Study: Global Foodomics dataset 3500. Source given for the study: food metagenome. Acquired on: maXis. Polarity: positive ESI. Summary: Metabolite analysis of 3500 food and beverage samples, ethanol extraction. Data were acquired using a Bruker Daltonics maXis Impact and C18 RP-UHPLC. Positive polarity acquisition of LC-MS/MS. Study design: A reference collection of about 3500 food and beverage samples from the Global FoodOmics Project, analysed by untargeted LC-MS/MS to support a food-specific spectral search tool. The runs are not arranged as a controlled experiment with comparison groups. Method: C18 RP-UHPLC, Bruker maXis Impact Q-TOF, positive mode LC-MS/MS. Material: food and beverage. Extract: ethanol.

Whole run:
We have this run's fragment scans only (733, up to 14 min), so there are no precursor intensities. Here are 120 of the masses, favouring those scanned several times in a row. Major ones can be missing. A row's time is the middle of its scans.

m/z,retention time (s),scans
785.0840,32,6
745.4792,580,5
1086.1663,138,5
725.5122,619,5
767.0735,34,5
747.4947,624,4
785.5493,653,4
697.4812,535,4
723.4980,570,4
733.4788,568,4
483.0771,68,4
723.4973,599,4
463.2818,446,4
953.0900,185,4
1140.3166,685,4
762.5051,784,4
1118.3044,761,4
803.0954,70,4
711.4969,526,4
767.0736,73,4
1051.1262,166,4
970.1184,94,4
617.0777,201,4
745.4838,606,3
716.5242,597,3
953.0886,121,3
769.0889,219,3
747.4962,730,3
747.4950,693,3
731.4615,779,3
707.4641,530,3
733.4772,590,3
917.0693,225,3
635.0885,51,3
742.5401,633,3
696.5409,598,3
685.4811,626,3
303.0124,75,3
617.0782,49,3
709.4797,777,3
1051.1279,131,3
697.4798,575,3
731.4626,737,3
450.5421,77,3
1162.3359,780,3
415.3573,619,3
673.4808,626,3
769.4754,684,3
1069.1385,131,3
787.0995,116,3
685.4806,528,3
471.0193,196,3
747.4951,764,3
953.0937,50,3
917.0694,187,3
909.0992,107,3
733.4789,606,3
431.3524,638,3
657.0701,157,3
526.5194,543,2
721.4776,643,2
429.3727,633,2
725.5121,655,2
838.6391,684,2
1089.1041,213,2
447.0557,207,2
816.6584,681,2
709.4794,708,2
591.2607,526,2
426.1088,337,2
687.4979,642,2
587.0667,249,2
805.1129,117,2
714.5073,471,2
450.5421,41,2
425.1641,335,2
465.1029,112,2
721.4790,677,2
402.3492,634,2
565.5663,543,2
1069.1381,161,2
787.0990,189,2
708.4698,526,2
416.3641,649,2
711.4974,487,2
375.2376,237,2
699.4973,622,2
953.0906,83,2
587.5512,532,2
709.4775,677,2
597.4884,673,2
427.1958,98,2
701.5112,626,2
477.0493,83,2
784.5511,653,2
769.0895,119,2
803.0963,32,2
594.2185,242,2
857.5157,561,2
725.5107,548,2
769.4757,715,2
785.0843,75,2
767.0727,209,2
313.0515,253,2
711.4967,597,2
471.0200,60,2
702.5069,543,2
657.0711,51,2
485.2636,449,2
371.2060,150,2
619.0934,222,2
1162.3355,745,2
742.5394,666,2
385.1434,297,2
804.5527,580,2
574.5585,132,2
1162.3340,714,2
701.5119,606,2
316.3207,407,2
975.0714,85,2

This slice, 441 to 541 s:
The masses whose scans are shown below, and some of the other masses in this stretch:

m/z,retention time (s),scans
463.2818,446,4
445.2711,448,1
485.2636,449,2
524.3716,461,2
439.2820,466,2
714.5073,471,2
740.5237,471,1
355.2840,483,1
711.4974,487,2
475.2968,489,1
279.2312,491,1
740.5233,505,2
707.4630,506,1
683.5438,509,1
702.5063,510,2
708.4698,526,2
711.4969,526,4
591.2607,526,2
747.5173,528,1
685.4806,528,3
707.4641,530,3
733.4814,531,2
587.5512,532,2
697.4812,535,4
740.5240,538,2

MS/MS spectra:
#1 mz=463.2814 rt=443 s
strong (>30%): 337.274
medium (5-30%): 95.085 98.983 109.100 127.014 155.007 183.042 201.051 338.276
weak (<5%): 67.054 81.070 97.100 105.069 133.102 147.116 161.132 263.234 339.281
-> [M+H]+ of C23H43O7P; a weak lead is CCCCCC=CCC=CCCCCCCCC(=O)OCC(O)COP(=O)(O)OCC or something close to it. (p = 0.52). Class: Glycerophospholipids.
Assigned peaks: m/z 337.274 C21H37O3+; m/z 263.234 C18H31O+; m/z 201.051 C5H14O6P+; m/z 127.014 C2H8O4P+; m/z 109.100 C8H13+; m/z 105.069 C8H9+; m/z 98.983 H4O4P+; m/z 95.085 C7H11+; m/z 81.070 C6H9+
Structure candidates for C23H43O7P [M+H]+, most likely first: CCCCCC=CCC=CCCCCCCCC(=O)OCC(O)COP(=O)(O)OCC, p=0.41; CCCCCC=CCC=CCCCCCCCC(=O)OC(CO)COP(=O)(O)OCC (in silico), p=0.05; something else, p=0.54

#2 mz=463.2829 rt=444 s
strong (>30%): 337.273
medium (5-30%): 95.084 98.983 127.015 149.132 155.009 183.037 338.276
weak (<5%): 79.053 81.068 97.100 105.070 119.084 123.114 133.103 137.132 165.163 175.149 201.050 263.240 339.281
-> [M+H]+ of C23H43O7P; a weak lead is CCCCCC=CCC=CCCCCCCCC(=O)OCC(O)COP(=O)(O)OCC or something close to it. (p = 0.52). Class: Glycerophospholipids.
Assigned peaks: m/z 337.273 C21H37O3+; m/z 201.050 C5H14O6P+; m/z 155.009 C3H8O5P+; m/z 149.132 C11H17+; m/z 127.015 C2H8O4P+; m/z 98.983 H4O4P+; m/z 95.084 C7H11+; m/z 81.068 C6H9+
Structure candidates for C23H43O7P [M+H]+, most likely first: CCCCCC=CCC=CCCCCCCCC(=O)OCC(O)COP(=O)(O)OCC, p=0.41; CCCCCC=CCC=CCCCCCCCC(=O)OC(CO)COP(=O)(O)OCC (in silico), p=0.05; something else, p=0.54

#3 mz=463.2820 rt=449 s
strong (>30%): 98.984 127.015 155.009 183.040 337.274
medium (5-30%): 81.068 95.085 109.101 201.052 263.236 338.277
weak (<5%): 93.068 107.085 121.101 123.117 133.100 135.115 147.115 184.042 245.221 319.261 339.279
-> [M+H]+ of C23H43O7P; a weak lead is CCCCCC=CCC=CCCCCCCCC(=O)OCC(O)COP(=O)(O)OCC or something close to it. (p = 0.52). Class: Glycerophospholipids.
Assigned peaks: m/z 337.274 C21H37O3+; m/z 319.261 C21H35O2+; m/z 263.236 C18H31O+; m/z 201.052 C5H14O6P+; m/z 183.040 C5H12O5P+; m/z 155.009 C3H8O5P+; m/z 133.100 C10H13+; m/z 127.015 C2H8O4P+; m/z 123.117 C9H15+; m/z 121.101 C9H13+; m/z 109.101 C8H13+; m/z 107.085 C8H11+; m/z 98.984 H4O4P+; m/z 95.085 C7H11+; m/z 81.068 C6H9+
Structure candidates for C23H43O7P [M+H]+, most likely first: CCCCCC=CCC=CCCCCCCCC(=O)OCC(O)COP(=O)(O)OCC, p=0.41; CCCCCC=CCC=CCCCCCCCC(=O)OC(CO)COP(=O)(O)OCC (in silico), p=0.05; something else, p=0.54

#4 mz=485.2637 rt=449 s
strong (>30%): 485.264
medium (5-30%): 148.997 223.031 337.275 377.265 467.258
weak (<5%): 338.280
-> Appears at about the same time as scan 1, and together they fit one molecule, C23H43O7P, as [M+H]+ there and [M+Na]+ here. [M+Na]+ of C23H43O7P; a weak lead is CCCCCC=CCC=CCCCCCCCC(=O)OCC(O)COP(=O)(O)OCC or something close to it.

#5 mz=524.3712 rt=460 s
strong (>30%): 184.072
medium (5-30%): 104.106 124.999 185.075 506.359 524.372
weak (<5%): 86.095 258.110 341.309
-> Fragments are those of a lysophosphatidylcholine. Mass fits LPC 18:0, C26H54NO7P, as [M+H]+. The spectrum gives chain length, not branching or attachment site.
Assigned peaks: m/z 524.372 C26H55NO7P+ precursor; m/z 506.359 C26H53NO6P+ loss of H2O; m/z 184.072 C5H15NO4P+; m/z 124.999 C2H6O4P+; m/z 104.106 C5H14NO+

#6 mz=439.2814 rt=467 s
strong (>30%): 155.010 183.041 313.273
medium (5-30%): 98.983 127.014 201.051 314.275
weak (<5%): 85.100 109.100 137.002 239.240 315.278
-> [M+H]+ of C21H43O7P; a weak lead is CCCCCCCCCCCCCCCC(=O)OCC(O)COP(=O)(O)OCC or something close to it. (p = 0.69). Class: Glycerophospholipids.
Assigned peaks: m/z 313.273 C19H37O3+; m/z 201.051 C5H14O6P+; m/z 183.041 C5H12O5P+; m/z 155.010 C3H8O5P+; m/z 127.014 C2H8O4P+; m/z 98.983 H4O4P+

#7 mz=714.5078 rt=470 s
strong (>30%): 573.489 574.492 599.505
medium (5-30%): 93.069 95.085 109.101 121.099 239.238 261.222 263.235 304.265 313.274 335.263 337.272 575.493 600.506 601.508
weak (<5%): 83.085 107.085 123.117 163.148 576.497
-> [M+H]+ of PE 34:3, C39H72NO8P (rule-based lipid annotation).
Assigned peaks: m/z 574.492 C33H69NO4P+; m/z 573.489 C37H65O4+; m/z 337.272 C21H37O3+; m/z 313.274 C19H37O3+; m/z 263.235 C18H31O+; m/z 163.148 C12H19+; m/z 123.117 C9H15+; m/z 109.101 C8H13+; m/z 107.085 C8H11+; m/z 95.085 C7H11+; m/z 93.069 C7H9+; m/z 83.085 C6H11+

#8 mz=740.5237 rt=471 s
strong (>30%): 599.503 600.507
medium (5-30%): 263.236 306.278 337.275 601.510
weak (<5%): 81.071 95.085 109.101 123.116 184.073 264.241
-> phosphatidylethanolamine; PE 36:4; C41H74NO8P; [M+H]+.
Assigned peaks: m/z 599.503 C39H67O4+; m/z 306.278 C20H36NO+; m/z 263.236 C18H31O+

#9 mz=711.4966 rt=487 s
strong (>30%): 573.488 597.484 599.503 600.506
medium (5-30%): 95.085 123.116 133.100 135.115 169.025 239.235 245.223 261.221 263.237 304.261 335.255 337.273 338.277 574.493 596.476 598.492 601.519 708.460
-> C40H72O8P+; most likely C40H71O8P as [M+H]+. No structure assigned. (p = 0.83). Class: Glycerophospholipids.
Assigned peaks: m/z 601.519 C39H69O4+; m/z 599.503 C39H67O4+; m/z 598.492 C39H66O4+•; m/z 573.488 C37H65O4+; m/z 337.273 C21H37O3+; m/z 335.255 C21H35O3+; m/z 263.237 C18H31O+; m/z 261.221 C18H29O+; m/z 245.223 C18H29+; m/z 239.235 C16H31O+; m/z 169.025 C4H10O5P+; m/z 135.115 C10H15+; m/z 133.100 C10H13+; m/z 123.116 C9H15+; m/z 95.085 C7H11+

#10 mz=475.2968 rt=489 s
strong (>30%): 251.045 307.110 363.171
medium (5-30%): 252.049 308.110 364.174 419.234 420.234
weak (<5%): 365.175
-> C28H44O4P+; most likely C28H43O4P as [M+H]+. No structure assigned. (p = 0.90). Class: Organic phosphoric acids and derivatives.
Assigned peaks: m/z 419.234 C24H36O4P+ loss of C4H8; m/z 363.171 C20H28O4P+; m/z 307.110 C16H20O4P+; m/z 251.045 C12H12O4P+

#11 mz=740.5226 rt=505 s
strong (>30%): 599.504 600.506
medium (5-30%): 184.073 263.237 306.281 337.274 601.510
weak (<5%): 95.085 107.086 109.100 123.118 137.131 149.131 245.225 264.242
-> Composition C41H75NO8P+; not identified further. (p = 1.00). Class: Glycerophospholipids.
Assigned peaks: m/z 599.504 C39H67O4+; m/z 337.274 C21H37O3+; m/z 263.237 C18H31O+; m/z 184.073 C5H15NO4P+; m/z 95.085 C7H11+

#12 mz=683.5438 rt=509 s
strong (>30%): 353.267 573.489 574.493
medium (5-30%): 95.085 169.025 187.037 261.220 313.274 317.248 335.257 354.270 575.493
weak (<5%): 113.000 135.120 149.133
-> Composition C38H76NaO8+; not identified further. This scan alone may not settle the call. (p = 0.95).
Assigned peaks: m/z 573.489 C37H65O4+; m/z 353.267 C21H37O4+; m/z 335.257 C21H35O3+; m/z 317.248 C21H33O2+; m/z 313.274 C19H37O3+; m/z 261.220 C18H29O+; m/z 95.085 C7H11+

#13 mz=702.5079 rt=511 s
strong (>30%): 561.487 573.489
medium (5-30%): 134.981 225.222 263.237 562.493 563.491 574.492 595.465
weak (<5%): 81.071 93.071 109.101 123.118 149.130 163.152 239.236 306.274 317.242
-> Fragments are those of a phosphatidylethanolamine. Mass fits PE 33:2, C38H72NO8P, as [M+H]+. Sum composition; the individual chains are not resolved.
Assigned peaks: m/z 595.465 C32H68O7P+; m/z 561.487 C36H65O4+; m/z 263.237 C18H31O+; m/z 239.236 C16H31O+; m/z 109.101 C8H13+

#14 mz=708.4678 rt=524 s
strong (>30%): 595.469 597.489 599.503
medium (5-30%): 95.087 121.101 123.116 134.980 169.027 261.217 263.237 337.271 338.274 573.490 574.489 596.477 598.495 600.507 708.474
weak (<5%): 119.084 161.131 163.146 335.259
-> Fragments with one fitting formula: 123.116 C9H15+, 121.101 C9H13+.

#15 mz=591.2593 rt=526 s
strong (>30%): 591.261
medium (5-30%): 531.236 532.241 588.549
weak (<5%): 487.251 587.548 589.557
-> Tentative composition C25H44NaO14+. This scan alone may not settle the call.

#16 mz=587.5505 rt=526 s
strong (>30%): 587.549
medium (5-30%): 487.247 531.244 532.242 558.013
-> Composition C36H72N2NaO2+; not identified further. Another ion of the same compound would help confirm this.

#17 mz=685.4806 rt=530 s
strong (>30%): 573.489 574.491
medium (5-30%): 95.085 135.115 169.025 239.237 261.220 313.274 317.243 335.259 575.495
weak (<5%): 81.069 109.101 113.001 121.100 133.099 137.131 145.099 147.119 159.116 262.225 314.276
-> Likely CCC=CCC=CCC=CCCCCCCCC(=O)OC(COC(=O)CCCCCCCCCCCCCCC)COP(=O)(O)OC or a close isomer (C38H69O8P, [M+H]+). (p = 0.89).
Assigned peaks: m/z 573.489 C37H65O4+; m/z 335.259 C21H35O3+; m/z 313.274 C19H37O3+; m/z 261.220 C18H29O+; m/z 239.237 C16H31O+; m/z 169.025 C4H10O5P+; m/z 135.115 C10H15+; m/z 121.100 C9H13+; m/z 95.085 C7H11+
Structure candidates for C38H69O8P [M+H]+, most likely first: CCC=CCC=CCC=CCCCCCCCC(=O)OC(COC(=O)CCCCCCCCCCCCCCC)COP(=O)(O)OC, p=0.25; CCC=CCC=CCC=CCCCCCCCC(=O)OCC(COP(=O)(O)OC)OC(=O)CCCCCCCCCCCCCCC (in silico), p=0.03; something else, p=0.72

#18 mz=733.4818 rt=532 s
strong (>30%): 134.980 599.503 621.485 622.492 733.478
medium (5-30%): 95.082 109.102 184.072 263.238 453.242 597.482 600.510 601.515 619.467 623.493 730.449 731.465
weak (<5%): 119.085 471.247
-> Tentative composition C40H71NaO8P+.

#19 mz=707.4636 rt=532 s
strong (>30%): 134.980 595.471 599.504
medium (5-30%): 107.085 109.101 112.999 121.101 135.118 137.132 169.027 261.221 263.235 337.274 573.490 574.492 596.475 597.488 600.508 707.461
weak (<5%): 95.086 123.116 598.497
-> Comes out with scan 17, and the two masses fit one molecule, C38H69O8P, as [M+H]+ there and [M+Na]+ here. The ion is then C38H69NaO8P+.

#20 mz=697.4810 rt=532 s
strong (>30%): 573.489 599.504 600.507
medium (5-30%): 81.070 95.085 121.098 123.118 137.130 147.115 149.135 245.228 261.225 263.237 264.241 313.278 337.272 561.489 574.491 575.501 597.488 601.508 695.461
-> C39H70O8P+; most likely C39H69O8P as [M+H]+. No structure assigned. (p = 0.93). Class: Glycerophospholipids.
Assigned peaks: m/z 599.504 C39H67O4+ loss of H3PO4; m/z 597.488 C39H65O4+; m/z 575.501 C37H67O4+; m/z 573.489 C37H65O4+; m/z 561.489 C36H65O4+; m/z 337.272 C21H37O3+; m/z 263.237 C18H31O+; m/z 147.115 C11H15+; m/z 95.085 C7H11+; m/z 81.070 C6H9+

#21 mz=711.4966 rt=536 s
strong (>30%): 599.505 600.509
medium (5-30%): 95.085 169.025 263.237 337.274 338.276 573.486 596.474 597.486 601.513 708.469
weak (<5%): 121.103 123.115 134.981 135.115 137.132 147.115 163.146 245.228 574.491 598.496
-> Tentative composition C40H72O8P+.

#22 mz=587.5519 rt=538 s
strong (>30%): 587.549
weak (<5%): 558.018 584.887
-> Composition C36H72N2NaO2+; not identified further. Another ion of the same compound would help confirm this.

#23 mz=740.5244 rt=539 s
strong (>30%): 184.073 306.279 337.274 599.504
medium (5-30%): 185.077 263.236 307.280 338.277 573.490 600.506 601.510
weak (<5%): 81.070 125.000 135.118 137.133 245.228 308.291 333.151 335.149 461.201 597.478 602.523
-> Composition C41H75NO8P+; not identified further. (p = 1.00). Class: Glycerophospholipids.
Assigned peaks: m/z 599.504 C39H67O4+; m/z 306.279 C20H36NO+; m/z 263.236 C18H31O+; m/z 184.073 C5H15NO4P+; m/z 81.070 C6H9+

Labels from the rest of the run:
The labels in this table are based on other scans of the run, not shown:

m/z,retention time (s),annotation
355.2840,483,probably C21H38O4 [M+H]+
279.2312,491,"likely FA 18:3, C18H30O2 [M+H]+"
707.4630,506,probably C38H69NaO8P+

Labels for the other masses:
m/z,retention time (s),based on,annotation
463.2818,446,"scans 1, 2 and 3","tentatively CCCCCC=CCC=CCCCCCCCC(=O)OCC(O)COP(=O)(O)OCC or an isomer, C23H43O7P [M+H]+"
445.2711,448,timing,probably [M+H-H2O]+ of the molecule that gives 463.2818 (tentatively CCCCCC=CCC=CCCCCCCCC(=O)OCC(O)COP(=O)(O)OCC or an isomer)
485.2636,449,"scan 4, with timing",probably [M+Na]+ of the molecule that gives 463.2818 (tentatively CCCCCC=CCC=CCCCCCCCC(=O)OCC(O)COP(=O)(O)OCC or an isomer)
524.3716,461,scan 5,"LPC 18:0, C26H54NO7P [M+H]+"
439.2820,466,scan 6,"tentatively CCCCCCCCCCCCCCCC(=O)OCC(O)COP(=O)(O)OCC or an isomer, C21H43O7P [M+H]+"
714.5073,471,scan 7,"PE 34:3, C39H72NO8P [M+H]+"
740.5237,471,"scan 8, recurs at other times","PE 36:4, C41H74NO8P [M+H]+ (perhaps background, or a peak's tail)"
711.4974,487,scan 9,probably C40H71O8P [M+H]+
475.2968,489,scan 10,probably C28H43O4P [M+H]+
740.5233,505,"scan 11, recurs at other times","C41H75NO8P+ (perhaps background, or a peak's tail)"
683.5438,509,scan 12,probably C38H76NaO8+
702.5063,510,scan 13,"PE 33:2, C38H72NO8P [M+H]+"
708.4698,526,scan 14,unknown
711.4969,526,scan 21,tentatively C40H72O8P+
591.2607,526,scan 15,tentatively C25H44NaO14+
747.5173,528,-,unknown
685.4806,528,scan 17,"likely CCC=CCC=CCC=CCCCCCCCC(=O)OC(COC(=O)CCCCCCCCCCCCCCC)COP(=O)(O)OC or an isomer, C38H69O8P [M+H]+"
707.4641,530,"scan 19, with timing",probably [M+Na]+ of the molecule that gives 685.4806 (C38H69O8P)
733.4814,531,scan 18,tentatively C40H71NaO8P+
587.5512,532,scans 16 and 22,probably C36H72N2NaO2+
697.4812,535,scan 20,probably C39H69O8P [M+H]+
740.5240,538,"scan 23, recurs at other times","C41H75NO8P+ (perhaps background, or a peak's tail)"

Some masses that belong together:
- At 446 s, 3 masses probably come from one molecule, tentatively CCCCCC=CCC=CCCCCCCCC(=O)OCC(O)COP(=O)(O)OCC or an isomer (C23H43O7P): 463.2818 [M+H]+, 485.2636 [M+Na]+ and 445.2711 [M+H-H2O]+.
- At 528 s, 2 masses probably come from one molecule, likely CCC=CCC=CCC=CCCCCCCCC(=O)OC(COC(=O)CCCCCCCCCCCCCCC)COP(=O)(O)OC or an isomer (C38H69O8P): 685.4806 [M+H]+ and 707.4641 [M+Na]+.